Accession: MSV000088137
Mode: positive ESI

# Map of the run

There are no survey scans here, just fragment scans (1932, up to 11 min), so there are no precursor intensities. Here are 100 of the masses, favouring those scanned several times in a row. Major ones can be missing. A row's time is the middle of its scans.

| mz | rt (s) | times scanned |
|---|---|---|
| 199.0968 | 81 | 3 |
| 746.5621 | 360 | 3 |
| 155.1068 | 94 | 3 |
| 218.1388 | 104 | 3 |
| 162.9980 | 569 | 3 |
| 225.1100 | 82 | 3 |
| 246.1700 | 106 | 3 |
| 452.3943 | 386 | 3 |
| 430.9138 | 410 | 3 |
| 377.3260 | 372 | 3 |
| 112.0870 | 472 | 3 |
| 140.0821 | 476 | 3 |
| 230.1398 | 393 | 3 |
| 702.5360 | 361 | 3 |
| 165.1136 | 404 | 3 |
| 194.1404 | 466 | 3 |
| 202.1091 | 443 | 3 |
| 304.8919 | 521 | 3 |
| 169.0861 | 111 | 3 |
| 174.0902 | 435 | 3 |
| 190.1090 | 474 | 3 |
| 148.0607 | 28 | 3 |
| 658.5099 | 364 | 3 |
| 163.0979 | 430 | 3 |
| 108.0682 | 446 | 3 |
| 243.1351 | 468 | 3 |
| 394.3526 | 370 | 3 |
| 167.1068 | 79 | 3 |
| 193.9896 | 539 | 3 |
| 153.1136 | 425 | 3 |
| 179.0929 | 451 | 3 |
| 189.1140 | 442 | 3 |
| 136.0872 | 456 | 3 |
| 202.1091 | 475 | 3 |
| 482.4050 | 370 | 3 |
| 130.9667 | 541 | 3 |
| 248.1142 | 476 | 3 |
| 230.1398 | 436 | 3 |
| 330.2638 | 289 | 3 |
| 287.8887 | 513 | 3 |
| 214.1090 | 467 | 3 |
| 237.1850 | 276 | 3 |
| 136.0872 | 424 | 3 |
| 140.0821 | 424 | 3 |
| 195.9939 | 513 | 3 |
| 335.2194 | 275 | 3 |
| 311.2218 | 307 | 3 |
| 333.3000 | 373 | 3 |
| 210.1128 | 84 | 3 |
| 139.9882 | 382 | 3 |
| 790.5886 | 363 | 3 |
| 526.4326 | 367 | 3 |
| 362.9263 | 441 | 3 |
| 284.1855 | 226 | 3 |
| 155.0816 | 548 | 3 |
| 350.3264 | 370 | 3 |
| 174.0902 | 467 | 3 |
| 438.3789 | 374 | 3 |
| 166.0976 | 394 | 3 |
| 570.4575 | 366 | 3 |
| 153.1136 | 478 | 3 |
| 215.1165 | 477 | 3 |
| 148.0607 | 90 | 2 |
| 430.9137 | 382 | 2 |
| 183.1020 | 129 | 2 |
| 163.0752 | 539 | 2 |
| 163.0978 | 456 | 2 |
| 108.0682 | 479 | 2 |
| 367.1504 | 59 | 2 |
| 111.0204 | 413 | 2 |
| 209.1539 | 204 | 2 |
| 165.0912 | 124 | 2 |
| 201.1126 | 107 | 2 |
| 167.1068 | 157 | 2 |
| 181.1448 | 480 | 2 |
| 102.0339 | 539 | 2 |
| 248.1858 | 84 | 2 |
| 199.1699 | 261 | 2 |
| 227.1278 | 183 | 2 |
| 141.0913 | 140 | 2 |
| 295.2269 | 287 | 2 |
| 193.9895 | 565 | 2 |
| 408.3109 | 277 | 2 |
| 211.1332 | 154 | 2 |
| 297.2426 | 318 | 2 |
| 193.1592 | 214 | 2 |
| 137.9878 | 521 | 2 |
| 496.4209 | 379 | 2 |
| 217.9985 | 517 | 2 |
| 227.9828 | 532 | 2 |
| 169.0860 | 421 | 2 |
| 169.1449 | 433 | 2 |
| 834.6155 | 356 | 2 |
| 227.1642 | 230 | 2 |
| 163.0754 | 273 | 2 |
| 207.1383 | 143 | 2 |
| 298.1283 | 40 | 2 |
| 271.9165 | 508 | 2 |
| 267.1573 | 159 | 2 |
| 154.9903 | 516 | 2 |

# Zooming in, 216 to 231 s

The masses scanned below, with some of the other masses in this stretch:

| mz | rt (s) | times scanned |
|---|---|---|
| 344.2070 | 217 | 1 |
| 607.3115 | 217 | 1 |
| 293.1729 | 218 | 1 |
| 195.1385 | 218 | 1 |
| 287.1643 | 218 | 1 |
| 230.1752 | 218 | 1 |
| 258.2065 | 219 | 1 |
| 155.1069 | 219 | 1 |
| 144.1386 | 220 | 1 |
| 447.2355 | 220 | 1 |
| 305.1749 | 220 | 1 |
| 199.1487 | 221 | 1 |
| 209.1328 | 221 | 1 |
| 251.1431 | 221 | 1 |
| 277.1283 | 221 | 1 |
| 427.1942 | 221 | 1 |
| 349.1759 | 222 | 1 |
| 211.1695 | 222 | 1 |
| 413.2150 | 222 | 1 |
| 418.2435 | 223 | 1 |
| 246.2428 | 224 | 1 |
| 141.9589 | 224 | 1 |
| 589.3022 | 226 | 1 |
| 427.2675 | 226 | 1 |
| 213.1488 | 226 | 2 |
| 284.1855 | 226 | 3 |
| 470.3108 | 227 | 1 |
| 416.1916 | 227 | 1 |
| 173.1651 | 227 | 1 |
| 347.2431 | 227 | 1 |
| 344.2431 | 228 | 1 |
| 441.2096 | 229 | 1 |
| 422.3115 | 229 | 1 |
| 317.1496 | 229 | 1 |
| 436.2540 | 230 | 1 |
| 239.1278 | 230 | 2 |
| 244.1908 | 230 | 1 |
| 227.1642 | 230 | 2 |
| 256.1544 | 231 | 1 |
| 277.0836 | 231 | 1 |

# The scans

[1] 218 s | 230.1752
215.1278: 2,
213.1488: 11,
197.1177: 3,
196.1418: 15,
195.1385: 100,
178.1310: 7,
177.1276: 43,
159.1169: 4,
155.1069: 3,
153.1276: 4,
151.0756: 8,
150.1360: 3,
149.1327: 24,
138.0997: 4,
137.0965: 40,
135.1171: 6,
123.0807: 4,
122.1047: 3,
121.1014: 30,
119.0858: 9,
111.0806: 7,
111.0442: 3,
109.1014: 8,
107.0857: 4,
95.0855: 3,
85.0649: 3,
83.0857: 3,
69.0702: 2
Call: Likely formula C12H20O3 ([M+NH4]+, ion C12H24NO3+). Likely class: Lactones.
Fragment ions:
  m/z 107.0857 C8H11+
  m/z 109.1014 C8H13+
  m/z 111.0806 C7H11O+
  m/z 119.0858 C9H11+
  m/z 121.1014 C9H13+
  m/z 135.1171 C10H15+
  m/z 137.0965 C9H13O+
  m/z 149.1327 C11H17+
  m/z 153.1276 C10H17O+ loss of C2H7NO2
  m/z 159.1169 C12H15+
  m/z 177.1276 C12H17O+ loss of 2 H2O + NH3
  m/z 195.1385 C12H19O2+ loss of H2O + NH3
  m/z 213.1488 C12H21O3+ loss of NH3

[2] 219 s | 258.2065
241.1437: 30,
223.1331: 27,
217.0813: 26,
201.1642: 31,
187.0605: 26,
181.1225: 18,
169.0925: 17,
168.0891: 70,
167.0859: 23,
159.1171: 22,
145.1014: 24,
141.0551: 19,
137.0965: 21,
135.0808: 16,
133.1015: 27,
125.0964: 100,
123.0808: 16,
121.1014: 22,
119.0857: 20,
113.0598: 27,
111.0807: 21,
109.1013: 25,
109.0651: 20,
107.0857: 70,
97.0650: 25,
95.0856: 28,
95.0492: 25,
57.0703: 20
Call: Tentative composition C14H28NO3+.
Fragment ions:
  m/z 57.0703 C4H9+
  m/z 95.0492 C6H7O+
  m/z 95.0856 C7H11+
  m/z 97.0650 C6H9O+
  m/z 107.0857 C8H11+
  m/z 109.0651 C7H9O+
  m/z 109.1013 C8H13+
  m/z 111.0807 C7H11O+
  m/z 113.0598 C6H9O2+
  m/z 119.0857 C9H11+
  m/z 121.1014 C9H13+
  m/z 123.0808 C8H11O+
  m/z 125.0964 C8H13O+
  m/z 133.1015 C10H13+
  m/z 135.0808 C9H11O+
  m/z 137.0965 C9H13O+
  m/z 141.0551 C7H9O3+
  m/z 145.1014 C11H13+
  m/z 159.1171 C12H15+
  m/z 181.1225 C11H17O2+

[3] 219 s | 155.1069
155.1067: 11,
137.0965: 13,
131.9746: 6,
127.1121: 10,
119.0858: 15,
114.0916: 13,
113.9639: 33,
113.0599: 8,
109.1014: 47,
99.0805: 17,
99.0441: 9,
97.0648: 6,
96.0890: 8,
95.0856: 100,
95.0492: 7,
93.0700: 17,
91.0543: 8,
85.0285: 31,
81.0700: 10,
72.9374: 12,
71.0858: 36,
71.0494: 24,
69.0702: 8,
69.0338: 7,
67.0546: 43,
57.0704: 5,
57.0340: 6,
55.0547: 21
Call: Ion formula C9H15O2+; adduct and structure open.
Fragment ions:
  m/z 55.0547 C4H7+
  m/z 57.0340 C3H5O+ loss of C6H10O
  m/z 57.0704 C4H9+ loss of C5H6O2
  m/z 67.0546 C5H7+ loss of C4H8O2
  m/z 69.0338 C4H5O+ loss of C5H10O
  m/z 69.0702 C5H9+ loss of C4H6O2
  m/z 71.0494 C4H7O+ loss of C5H8O
  m/z 71.0858 C5H11+ loss of C4H4O2
  m/z 81.0700 C6H9+ loss of C3H6O2
  m/z 85.0285 C4H5O2+ loss of C5H10
  m/z 91.0543 C7H7+
  m/z 93.0700 C7H9+ loss of C2H6O2
  m/z 95.0492 C6H7O+ loss of C3H8O
  m/z 95.0856 C7H11+ loss of C2H4O2
  m/z 97.0648 C6H9O+ loss of C3H6O
  m/z 99.0441 C5H7O2+ loss of C4H8
  m/z 99.0805 C6H11O+ loss of C3H4O
  m/z 109.1014 C8H13+ loss of CH2O2
  m/z 113.0599 C6H9O2+ loss of C3H6
  m/z 119.0858 C9H11+ loss of 2 H2O
  m/z 127.1121 C8H15O+ loss of CO
  m/z 137.0965 C9H13O+ loss of H2O
  m/z 155.1067 precursor

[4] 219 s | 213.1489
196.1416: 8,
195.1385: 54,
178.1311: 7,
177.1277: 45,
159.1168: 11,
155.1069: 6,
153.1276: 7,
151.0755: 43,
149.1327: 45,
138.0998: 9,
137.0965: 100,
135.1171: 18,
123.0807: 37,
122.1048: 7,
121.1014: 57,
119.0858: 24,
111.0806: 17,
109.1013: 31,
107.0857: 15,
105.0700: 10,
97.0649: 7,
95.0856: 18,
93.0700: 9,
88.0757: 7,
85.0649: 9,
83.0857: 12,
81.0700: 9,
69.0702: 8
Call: Ion formula C12H21O3+; adduct and structure open.
Fragment ions:
  m/z 69.0702 C5H9+
  m/z 81.0700 C6H9+
  m/z 83.0857 C6H11+
  m/z 85.0649 C5H9O+
  m/z 93.0700 C7H9+
  m/z 95.0856 C7H11+
  m/z 97.0649 C6H9O+
  m/z 105.0700 C8H9+
  m/z 107.0857 C8H11+
  m/z 109.1013 C8H13+
  m/z 111.0806 C7H11O+
  m/z 119.0858 C9H11+
  m/z 121.1014 C9H13+ loss of C3H8O3
  m/z 123.0807 C8H11O+ loss of C4H10O2
  m/z 135.1171 C10H15+ loss of C2H6O3
  m/z 137.0965 C9H13O+ loss of C3H8O2
  m/z 149.1327 C11H17+ loss of CH2O2 + H2O
  m/z 151.0755 C9H11O2+
  m/z 153.1276 C10H17O+ loss of C2H4O2
  m/z 155.1069 C9H15O2+ loss of C3H6O
  m/z 159.1168 C12H15+ loss of 3 H2O
  m/z 177.1277 C12H17O+ loss of 2 H2O
  m/z 195.1385 C12H19O2+ loss of H2O

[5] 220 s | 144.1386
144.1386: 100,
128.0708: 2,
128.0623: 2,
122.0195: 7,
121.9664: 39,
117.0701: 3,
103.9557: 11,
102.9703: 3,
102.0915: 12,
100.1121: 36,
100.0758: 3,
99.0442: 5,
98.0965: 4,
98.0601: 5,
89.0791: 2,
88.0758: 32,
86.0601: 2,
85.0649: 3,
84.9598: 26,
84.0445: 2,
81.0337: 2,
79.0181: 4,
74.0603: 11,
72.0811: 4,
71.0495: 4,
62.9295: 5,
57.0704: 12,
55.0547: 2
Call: Likely formula C8H17NO ([M+H]+, ion C8H18NO+).
Fragment ions:
  m/z 55.0547 C4H7+ loss of C4H11NO
  m/z 57.0704 C4H9+ loss of C4H9NO
  m/z 71.0495 C4H7O+ loss of C4H11N
  m/z 72.0811 C4H10N+ loss of C4H8O
  m/z 74.0603 C3H8NO+ loss of C5H10
  m/z 85.0649 C5H9O+ loss of C3H9N
  m/z 86.0601 C4H8NO+ loss of C4H10
  m/z 88.0758 C4H10NO+ loss of C4H8
  m/z 98.0965 C6H12N+ loss of C2H6O
  m/z 100.0758 C5H10NO+ loss of C3H8
  m/z 100.1121 C6H14N+ loss of C2H4O
  m/z 102.0915 C5H12NO+ loss of C3H6
  m/z 144.1386 precursor

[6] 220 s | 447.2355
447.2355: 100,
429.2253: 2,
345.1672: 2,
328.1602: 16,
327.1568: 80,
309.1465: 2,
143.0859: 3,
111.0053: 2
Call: [M+Na]+ of C23H36O7; best candidate, uncertain: pravastatin, CCC(C)C(=O)OC1CC(O)C=C2C=CC(C)C(CCC(O)CC(O)CC(=O)O)C21.
Possible structures for C23H36O7 [M+Na]+ (probability):
  pravastatin, CCC(C)C(=O)OC1CC(O)C=C2C=CC(C)C(CCC(O)CC(O)CC(=O)O)C21 (0.64)
  CCC(C)C(=O)OC1CC=CC2=CC(O)C(C)C(CCC(O)CC(O)CC(=O)O)C21 (0.12)
  CCC(O)CC(O)C(C(=O)O)C1C(C)C=CC2=CC(O)CC(OC(=O)C(C)CC)C21 (0.04)
  CCC(C)C(=O)OC1(O)CC(O)C=C2C=CC(C)C(CCCCC(O)CC(=O)O)C21 (0.03)
  none of these (0.17)
Fragment ions:
  m/z 143.0859 C11H11+
  m/z 327.1568 C18H24NaO4+
  m/z 447.2355 precursor

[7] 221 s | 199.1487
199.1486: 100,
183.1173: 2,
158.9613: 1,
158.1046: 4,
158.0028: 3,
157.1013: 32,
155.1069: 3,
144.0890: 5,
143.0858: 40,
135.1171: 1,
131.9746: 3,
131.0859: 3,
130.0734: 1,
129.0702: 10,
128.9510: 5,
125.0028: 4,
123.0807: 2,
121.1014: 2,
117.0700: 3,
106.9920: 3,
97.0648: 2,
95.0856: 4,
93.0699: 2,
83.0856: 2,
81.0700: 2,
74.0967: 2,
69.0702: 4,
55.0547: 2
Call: Ion formula C15H19+; adduct and structure open. This scan alone may not settle the call.
Fragment ions:
  m/z 69.0702 C5H9+
  m/z 81.0700 C6H9+
  m/z 83.0856 C6H11+
  m/z 93.0699 C7H9+
  m/z 95.0856 C7H11+
  m/z 117.0700 C9H9+ loss of C6H10
  m/z 129.0702 C10H9+ loss of C5H10
  m/z 131.0859 C10H11+ loss of C5H8
  m/z 143.0858 C11H11+ loss of C4H8
  m/z 157.1013 C12H13+ loss of C3H6
  m/z 199.1486 precursor

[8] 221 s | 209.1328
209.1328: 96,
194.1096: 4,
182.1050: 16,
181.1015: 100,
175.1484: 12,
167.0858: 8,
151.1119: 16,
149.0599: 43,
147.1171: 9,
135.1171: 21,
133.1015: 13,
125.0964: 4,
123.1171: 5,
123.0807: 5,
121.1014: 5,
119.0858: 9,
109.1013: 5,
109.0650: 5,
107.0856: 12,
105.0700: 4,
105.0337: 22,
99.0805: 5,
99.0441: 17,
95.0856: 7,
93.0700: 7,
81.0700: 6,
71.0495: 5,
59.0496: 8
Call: Ion formula C16H17+; adduct and structure open. This scan alone may not settle the call.

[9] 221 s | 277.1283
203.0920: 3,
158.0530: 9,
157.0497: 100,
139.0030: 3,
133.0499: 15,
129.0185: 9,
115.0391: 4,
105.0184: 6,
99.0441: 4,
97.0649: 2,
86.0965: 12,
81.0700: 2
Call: Putatively Triethyl citrate (C12H20O7, [M+H]+): CCOC(=O)CC(O)(CC(=O)OCC)C(=O)OCC.
Fragment ions:
  m/z 105.0184 C3H5O4+
  m/z 115.0391 C5H7O3+
  m/z 129.0185 C5H5O4+
  m/z 133.0499 C5H9O4+
  m/z 157.0497 C7H9O4+
  m/z 203.0920 C9H15O5+ loss of C3H6O2

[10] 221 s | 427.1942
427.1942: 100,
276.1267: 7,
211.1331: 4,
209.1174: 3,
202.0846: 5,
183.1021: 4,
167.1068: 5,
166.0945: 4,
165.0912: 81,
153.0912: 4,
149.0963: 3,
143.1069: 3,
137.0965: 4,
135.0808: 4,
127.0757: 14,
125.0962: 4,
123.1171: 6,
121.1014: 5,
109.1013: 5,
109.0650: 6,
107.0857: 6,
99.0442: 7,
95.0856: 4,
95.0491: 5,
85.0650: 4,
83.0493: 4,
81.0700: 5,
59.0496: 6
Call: Likely formula C19H32O9 ([M+Na]+, ion C19H32NaO9+). This scan alone may not settle the call.
Fragment ions:
  m/z 59.0496 C3H7O+
  m/z 81.0700 C6H9+
  m/z 83.0493 C5H7O+
  m/z 85.0650 C5H9O+
  m/z 95.0491 C6H7O+
  m/z 95.0856 C7H11+
  m/z 99.0442 C5H7O2+
  m/z 107.0857 C8H11+
  m/z 109.0650 C7H9O+
  m/z 109.1013 C8H13+
  m/z 121.1014 C9H13+
  m/z 123.1171 C9H15+
  m/z 125.0962 C8H13O+
  m/z 127.0757 C7H11O2+
  m/z 135.0808 C9H11O+
  m/z 137.0965 C9H13O+
  m/z 143.1069 C8H15O2+
  m/z 149.0963 C10H13O+
  m/z 153.0912 C9H13O2+
  m/z 165.0912 C10H13O2+
  m/z 167.1068 C10H15O2+
  m/z 183.1021 C10H15O3+
  m/z 211.1331 C12H19O3+
  m/z 427.1942 precursor

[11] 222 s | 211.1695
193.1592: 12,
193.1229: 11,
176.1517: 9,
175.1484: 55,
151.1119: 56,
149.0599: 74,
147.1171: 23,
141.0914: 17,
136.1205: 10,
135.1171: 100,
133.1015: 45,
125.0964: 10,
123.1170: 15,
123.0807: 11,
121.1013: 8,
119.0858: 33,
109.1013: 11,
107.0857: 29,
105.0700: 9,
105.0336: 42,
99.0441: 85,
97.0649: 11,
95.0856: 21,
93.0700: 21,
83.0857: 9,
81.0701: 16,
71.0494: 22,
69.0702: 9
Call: Likely formula C13H22O2 ([M+H]+, ion C13H23O2+).
Fragment ions:
  m/z 69.0702 C5H9+
  m/z 71.0494 C4H7O+
  m/z 81.0701 C6H9+
  m/z 83.0857 C6H11+
  m/z 93.0700 C7H9+
  m/z 95.0856 C7H11+
  m/z 97.0649 C6H9O+
  m/z 99.0441 C5H7O2+
  m/z 105.0700 C8H9+
  m/z 107.0857 C8H11+
  m/z 109.1013 C8H13+
  m/z 121.1013 C9H13+ loss of C4H10O2
  m/z 123.0807 C8H11O+ loss of C5H12O
  m/z 123.1170 C9H15+ loss of C4H8O2
  m/z 125.0964 C8H13O+ loss of C5H10O
  m/z 133.1015 C10H13+
  m/z 135.1171 C10H15+ loss of C3H8O2
  m/z 141.0914 C8H13O2+ loss of C5H10
  m/z 147.1171 C11H15+
  m/z 151.1119 C10H15O+ loss of C3H8O
  m/z 175.1484 C13H19+ loss of 2 H2O
  m/z 193.1592 C13H21O+ loss of H2O

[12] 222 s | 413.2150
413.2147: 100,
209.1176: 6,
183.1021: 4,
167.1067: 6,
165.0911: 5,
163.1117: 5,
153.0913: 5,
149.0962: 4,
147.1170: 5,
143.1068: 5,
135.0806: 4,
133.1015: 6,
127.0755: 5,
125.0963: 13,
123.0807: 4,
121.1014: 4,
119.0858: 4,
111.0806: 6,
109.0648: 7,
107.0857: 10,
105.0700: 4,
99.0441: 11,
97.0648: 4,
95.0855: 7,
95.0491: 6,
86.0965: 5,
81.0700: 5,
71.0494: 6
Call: By mass alone: 163.1117 C11H15O+, 153.0913 C9H13O2+, 149.0962 C10H13O+, 147.1170 C11H15+, 143.1068 C8H15O2+, 135.0806 C9H11O+, 133.1015 C10H13+, 127.0755 C7H11O2+, 125.0963 C8H13O+, 123.0807 C8H11O+, 121.1014 C9H13+, 119.0858 C9H11+, 111.0806 C7H11O+, 109.0648 C7H9O+, 107.0857 C8H11+, 105.0700 C8H9+, 99.0441 C5H7O2+, 97.0648 C6H9O+, 95.0855 C7H11+, 95.0491 C6H7O+, 86.0965 C5H12N+, 81.0700 C6H9+, 71.0494 C4H7O+.

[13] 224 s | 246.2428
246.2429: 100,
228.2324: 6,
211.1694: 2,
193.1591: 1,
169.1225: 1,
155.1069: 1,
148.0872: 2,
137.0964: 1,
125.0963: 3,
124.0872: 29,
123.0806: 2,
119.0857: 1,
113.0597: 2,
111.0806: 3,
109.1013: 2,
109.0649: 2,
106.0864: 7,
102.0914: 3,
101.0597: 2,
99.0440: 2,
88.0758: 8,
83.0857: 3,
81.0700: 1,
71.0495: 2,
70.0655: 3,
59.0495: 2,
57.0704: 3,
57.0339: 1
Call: Ion formula C14H32NO2+; adduct and structure open.
Fragment ions:
  m/z 57.0339 C3H5O+
  m/z 57.0704 C4H9+
  m/z 59.0495 C3H7O+
  m/z 71.0495 C4H7O+
  m/z 81.0700 C6H9+
  m/z 83.0857 C6H11+
  m/z 101.0597 C5H9O2+
  m/z 109.1013 C8H13+
  m/z 111.0806 C7H11O+
  m/z 125.0963 C8H13O+
  m/z 228.2324 C14H30NO+ loss of H2O
  m/z 246.2429 precursor

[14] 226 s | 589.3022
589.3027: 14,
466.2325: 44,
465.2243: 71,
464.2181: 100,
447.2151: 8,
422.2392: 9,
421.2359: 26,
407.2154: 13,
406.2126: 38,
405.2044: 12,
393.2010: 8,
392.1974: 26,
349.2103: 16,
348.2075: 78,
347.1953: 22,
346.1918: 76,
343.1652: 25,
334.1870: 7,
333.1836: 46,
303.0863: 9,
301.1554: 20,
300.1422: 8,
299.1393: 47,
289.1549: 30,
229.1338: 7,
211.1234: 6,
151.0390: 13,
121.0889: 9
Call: Likely formula C33H40N4O6 ([M+H]+, ion C33H41N4O6+).
Possible structures for C33H40N4O6 [M+H]+ (probability):
  CC=C1C(=CC2=NC(=Cc3[nH]c(CC4NC(=O)C(CC)=C4C)c(C)c3CCC(=O)O)C(CCC(=O)O)=C2C)NC(=O)C1C (in silico) (0.10)
  none of these (0.90)
Fragment ions:
  m/z 151.0390 C8H7O3+
  m/z 211.1234 C14H15N2+
  m/z 229.1338 C14H17N2O+
  m/z 289.1549 C16H21N2O3+
  m/z 299.1393 C17H19N2O3+
  m/z 301.1554 C17H21N2O3+
  m/z 303.0863 C16H15O6+
  m/z 333.1836 C21H23N3O+•
  m/z 343.1652 C19H23N2O4+
  m/z 346.1918 C22H24N3O+
  m/z 348.2075 C22H26N3O+
  m/z 392.1974 C23H26N3O3+
  m/z 405.2044 C24H27N3O3+•
  m/z 406.2126 C24H28N3O3+
  m/z 421.2359 C25H31N3O3+•
  m/z 464.2181 C26H30N3O5+
  m/z 589.3027 precursor

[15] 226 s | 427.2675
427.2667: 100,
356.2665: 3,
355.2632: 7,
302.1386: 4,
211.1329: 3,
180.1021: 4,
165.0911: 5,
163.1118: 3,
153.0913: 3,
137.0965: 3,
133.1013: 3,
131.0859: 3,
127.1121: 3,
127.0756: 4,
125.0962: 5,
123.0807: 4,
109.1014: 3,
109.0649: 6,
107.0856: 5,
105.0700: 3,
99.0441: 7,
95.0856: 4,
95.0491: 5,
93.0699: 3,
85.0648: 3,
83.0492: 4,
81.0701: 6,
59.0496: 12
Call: Probably MG 18:1;O3, C21H40O7, as [M+Na]+. Another ion of the same compound would help confirm this.
Fragment ions:
  m/z 59.0496 C3H7O+
  m/z 81.0701 C6H9+
  m/z 83.0492 C5H7O+
  m/z 85.0648 C5H9O+
  m/z 93.0699 C7H9+
  m/z 95.0491 C6H7O+
  m/z 95.0856 C7H11+
  m/z 99.0441 C5H7O2+
  m/z 105.0700 C8H9+
  m/z 107.0856 C8H11+
  m/z 109.0649 C7H9O+
  m/z 109.1014 C8H13+
  m/z 123.0807 C8H11O+
  m/z 125.0962 C8H13O+
  m/z 127.0756 C7H11O2+
  m/z 127.1121 C8H15O+
  m/z 131.0859 C10H11+
  m/z 133.1013 C10H13+
  m/z 137.0965 C9H13O+
  m/z 153.0913 C9H13O2+
  m/z 163.1118 C11H15O+
  m/z 165.0911 C10H13O2+
  m/z 211.1329 C12H19O3+
  m/z 427.2667 precursor

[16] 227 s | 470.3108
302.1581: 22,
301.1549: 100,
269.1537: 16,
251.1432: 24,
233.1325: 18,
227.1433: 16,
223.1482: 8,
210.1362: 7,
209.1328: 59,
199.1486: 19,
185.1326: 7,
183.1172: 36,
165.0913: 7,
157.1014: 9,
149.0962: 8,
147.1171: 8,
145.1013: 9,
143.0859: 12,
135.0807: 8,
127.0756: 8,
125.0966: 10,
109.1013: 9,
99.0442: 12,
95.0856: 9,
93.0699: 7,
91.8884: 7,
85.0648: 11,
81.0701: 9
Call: Likely formula C25H40O7 ([M+NH4]+, ion C25H44NO7+). This scan alone may not settle the call.
Fragment ions:
  m/z 81.0701 C6H9+
  m/z 85.0648 C5H9O+
  m/z 93.0699 C7H9+
  m/z 95.0856 C7H11+
  m/z 99.0442 C5H7O2+
  m/z 109.1013 C8H13+
  m/z 125.0966 C8H13O+
  m/z 127.0756 C7H11O2+
  m/z 135.0807 C9H11O+
  m/z 143.0859 C11H11+
  m/z 145.1013 C11H13+
  m/z 147.1171 C11H15+
  m/z 149.0962 C10H13O+
  m/z 157.1014 C12H13+
  m/z 165.0913 C10H13O2+
  m/z 183.1172 C14H15+
  m/z 185.1326 C14H17+
  m/z 199.1486 C15H19+
  m/z 209.1328 C16H17+
  m/z 223.1482 C17H19+
  m/z 227.1433 C16H19O+
  m/z 233.1325 C18H17+
  m/z 251.1432 C18H19O+

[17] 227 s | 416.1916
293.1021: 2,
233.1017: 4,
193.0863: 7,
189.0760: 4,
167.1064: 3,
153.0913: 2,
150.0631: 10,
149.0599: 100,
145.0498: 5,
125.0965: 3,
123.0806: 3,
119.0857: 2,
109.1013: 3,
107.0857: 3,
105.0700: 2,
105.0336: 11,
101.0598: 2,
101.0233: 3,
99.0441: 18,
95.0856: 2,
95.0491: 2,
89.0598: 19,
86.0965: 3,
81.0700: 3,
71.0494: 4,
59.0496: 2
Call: Likely formula C19H26O9 ([M+NH4]+, ion C19H30NO9+). Likely class: Benzene and substituted derivatives.
Possible structures for C19H26O9 [M+NH4]+ (probability):
  O=C(CCC(=O)OCCOCCOC(=O)c1ccccc1)OCCOCCO (in silico) (0.11)
  none of these (0.89)
Fragment ions:
  m/z 89.0598 C4H9O2+
  m/z 99.0441 C5H7O2+
  m/z 105.0336 C7H5O+
  m/z 145.0498 C6H9O4+
  m/z 149.0599 C9H9O2+
  m/z 193.0863 C11H13O3+
  m/z 233.1017 C10H17O6+

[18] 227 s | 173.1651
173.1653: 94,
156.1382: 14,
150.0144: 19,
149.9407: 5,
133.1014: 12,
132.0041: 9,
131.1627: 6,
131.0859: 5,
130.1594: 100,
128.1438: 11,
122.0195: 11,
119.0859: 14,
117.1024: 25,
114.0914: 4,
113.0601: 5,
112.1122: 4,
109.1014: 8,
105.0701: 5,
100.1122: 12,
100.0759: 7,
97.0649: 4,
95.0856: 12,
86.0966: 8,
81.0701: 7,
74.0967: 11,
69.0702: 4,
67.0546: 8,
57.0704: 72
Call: Tentatively 1,1-dibutylurea, CCCCN(CCCC)C(N)=O or a related isomer (C9H20N2O, [M+H]+).
Possible structures for C9H20N2O [M+H]+ (probability):
  1,1-dibutylurea, CCCCN(CCCC)C(N)=O (0.38)
  none of these (0.62)
Fragment ions:
  m/z 57.0704 C4H9+
  m/z 67.0546 C5H7+
  m/z 69.0702 C5H9+
  m/z 74.0967 C4H12N+ loss of C5H9NO
  m/z 81.0701 C6H9+
  m/z 86.0966 C5H12N+ loss of C4H9NO
  m/z 95.0856 C7H11+
  m/z 100.0759 C5H10NO+ loss of C4H11N
  m/z 100.1122 C6H14N+ loss of C3H7NO
  m/z 109.1014 C8H13+
  m/z 112.1122 C7H14N+ loss of C2H7NO
  m/z 114.0914 C6H12NO+ loss of C3H9N
  m/z 117.1024 C5H13N2O+ loss of C4H8
  m/z 128.1438 C8H18N+ loss of CH3NO
  m/z 130.1594 C8H20N+ loss of HNCO
  m/z 156.1382 C9H18NO+ loss of NH3
  m/z 173.1653 precursor

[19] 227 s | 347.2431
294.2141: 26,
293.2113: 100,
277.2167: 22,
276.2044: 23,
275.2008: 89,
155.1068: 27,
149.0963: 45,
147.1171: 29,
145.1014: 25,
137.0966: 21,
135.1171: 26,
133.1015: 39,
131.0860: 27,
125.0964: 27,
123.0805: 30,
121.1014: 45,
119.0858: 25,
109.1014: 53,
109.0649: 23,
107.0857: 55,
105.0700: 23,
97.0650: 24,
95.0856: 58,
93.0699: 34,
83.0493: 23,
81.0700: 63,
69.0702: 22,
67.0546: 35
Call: Likely formula C18H34O6 ([M+H]+, ion C18H35O6+). Likely class: Fatty Acyls.
Fragment ions:
  m/z 67.0546 C5H7+
  m/z 69.0702 C5H9+
  m/z 81.0700 C6H9+
  m/z 83.0493 C5H7O+
  m/z 93.0699 C7H9+
  m/z 95.0856 C7H11+
  m/z 97.0650 C6H9O+
  m/z 105.0700 C8H9+
  m/z 107.0857 C8H11+
  m/z 109.0649 C7H9O+
  m/z 109.1014 C8H13+
  m/z 119.0858 C9H11+
  m/z 121.1014 C9H13+
  m/z 123.0805 C8H11O+
  m/z 125.0964 C8H13O+
  m/z 131.0860 C10H11+
  m/z 133.1015 C10H13+
  m/z 135.1171 C10H15+
  m/z 137.0966 C9H13O+
  m/z 145.1014 C11H13+
  m/z 147.1171 C11H15+
  m/z 149.0963 C10H13O+
  m/z 155.1068 C9H15O2+
  m/z 275.2008 C18H27O2+
  m/z 293.2113 C18H29O3+ loss of 3 H2O

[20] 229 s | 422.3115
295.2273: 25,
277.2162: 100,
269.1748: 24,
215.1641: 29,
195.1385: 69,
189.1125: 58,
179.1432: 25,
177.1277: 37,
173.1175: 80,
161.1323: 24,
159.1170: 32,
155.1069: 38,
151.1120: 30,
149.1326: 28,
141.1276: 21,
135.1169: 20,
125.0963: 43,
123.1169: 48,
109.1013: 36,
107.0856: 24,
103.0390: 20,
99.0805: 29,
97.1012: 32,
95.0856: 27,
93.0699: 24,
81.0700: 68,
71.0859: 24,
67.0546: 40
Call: Elutes with scan 15, and together they fit one molecule, C21H40O7, as [M+Na]+ there and [M+NH4]+ here. Probably MG 18:1;O3, C21H40O7, as [M+NH4]+.
Fragment ions:
  m/z 67.0546 C5H7+
  m/z 71.0859 C5H11+
  m/z 81.0700 C6H9+
  m/z 93.0699 C7H9+
  m/z 95.0856 C7H11+
  m/z 97.1012 C7H13+
  m/z 99.0805 C6H11O+
  m/z 103.0390 C4H7O3+
  m/z 107.0856 C8H11+
  m/z 109.1013 C8H13+
  m/z 123.1169 C9H15+
  m/z 125.0963 C8H13O+
  m/z 135.1169 C10H15+
  m/z 141.1276 C9H17O+
  m/z 149.1326 C11H17+
  m/z 151.1120 C10H15O+
  m/z 155.1069 C9H15O2+
  m/z 159.1170 C12H15+
  m/z 161.1323 C12H17+
  m/z 173.1175 C9H17O3+
  m/z 177.1277 C12H17O+
  m/z 179.1432 C12H19O+
  m/z 189.1125 C9H17O4+
  m/z 195.1385 C12H19O2+
  m/z 215.1641 C12H23O3+
  m/z 277.2162 C18H29O2+
  m/z 295.2273 C18H31O3+

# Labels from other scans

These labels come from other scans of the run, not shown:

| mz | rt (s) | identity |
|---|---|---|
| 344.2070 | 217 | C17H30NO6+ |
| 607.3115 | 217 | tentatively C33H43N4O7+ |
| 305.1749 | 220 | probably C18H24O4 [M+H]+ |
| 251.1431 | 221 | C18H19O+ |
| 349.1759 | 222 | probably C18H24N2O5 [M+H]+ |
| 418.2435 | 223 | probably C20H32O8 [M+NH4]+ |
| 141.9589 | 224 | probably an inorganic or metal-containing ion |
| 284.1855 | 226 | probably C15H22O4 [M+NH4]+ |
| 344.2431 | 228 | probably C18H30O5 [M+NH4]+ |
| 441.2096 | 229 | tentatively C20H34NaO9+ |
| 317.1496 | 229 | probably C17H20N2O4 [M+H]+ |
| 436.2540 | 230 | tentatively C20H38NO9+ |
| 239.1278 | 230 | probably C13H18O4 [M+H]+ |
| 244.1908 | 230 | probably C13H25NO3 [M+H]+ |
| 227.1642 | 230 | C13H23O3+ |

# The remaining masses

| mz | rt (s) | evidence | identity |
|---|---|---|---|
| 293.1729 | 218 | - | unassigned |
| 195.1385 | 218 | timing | probably [M+H-H2O]+ of the molecule that gives 230.1752 (C12H20O3) |
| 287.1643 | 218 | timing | probably [M+H-H2O]+ of the molecule that gives 305.1749 (C18H24O4) |
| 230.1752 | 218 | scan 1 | probably C12H20O3 [M+NH4]+ |
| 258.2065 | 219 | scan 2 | tentatively C14H28NO3+ |
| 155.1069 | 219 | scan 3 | C9H15O2+ |
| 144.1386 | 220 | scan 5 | probably C8H17NO [M+H]+ |
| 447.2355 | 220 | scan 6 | tentatively pravastatin, C23H36O7 [M+Na]+ |
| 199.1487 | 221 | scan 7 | probably C15H19+ |
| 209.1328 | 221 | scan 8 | probably C16H17+ |
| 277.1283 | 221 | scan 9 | putatively Triethyl citrate, C12H20O7 [M+H]+, usually a lab contaminant |
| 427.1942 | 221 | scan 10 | probably C19H32O9 [M+Na]+ |
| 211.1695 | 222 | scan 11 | probably C13H22O2 [M+H]+ |
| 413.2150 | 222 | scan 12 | unassigned |
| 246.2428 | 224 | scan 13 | C14H32NO2+ |
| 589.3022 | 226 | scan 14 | probably C33H40N4O6 [M+H]+ |
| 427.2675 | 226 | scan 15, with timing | probably [M+Na]+ of the molecule that gives 422.3115 (likely MG 18:1;O3) |
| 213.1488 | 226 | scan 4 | C12H21O3+ |
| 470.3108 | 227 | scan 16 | probably C25H40O7 [M+NH4]+ |
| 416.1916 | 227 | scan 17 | probably C19H26O9 [M+NH4]+ |
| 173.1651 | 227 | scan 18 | tentatively 1,1-dibutylurea or an isomer, C9H20N2O [M+H]+ |
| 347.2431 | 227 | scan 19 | probably C18H34O6 [M+H]+ |
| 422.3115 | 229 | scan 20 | likely MG 18:1;O3, C21H40O7 [M+NH4]+ |
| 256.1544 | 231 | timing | probably [M+NH4]+ of the molecule that gives 239.1278 (C13H18O4) |
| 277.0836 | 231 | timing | probably [M+K]+ of the molecule that gives 239.1278 (C13H18O4) |

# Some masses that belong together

- At 218 s, 2 masses probably come from one molecule, C12H20O3: 230.1752 [M+NH4]+ and 195.1385 [M+H-H2O]+.
- At 220 s, 2 masses probably come from one molecule, C18H24O4: 305.1749 [M+H]+ and 287.1643 [M+H-H2O]+.
- At 229 s, 2 masses probably come from one molecule, likely MG 18:1;O3 (C21H40O7): 422.3115 [M+NH4]+ and 427.2675 [M+Na]+.
- At 230 s, 3 masses probably come from one molecule, C13H18O4: 239.1278 [M+H]+, 256.1544 [M+NH4]+ and 277.0836 [M+K]+.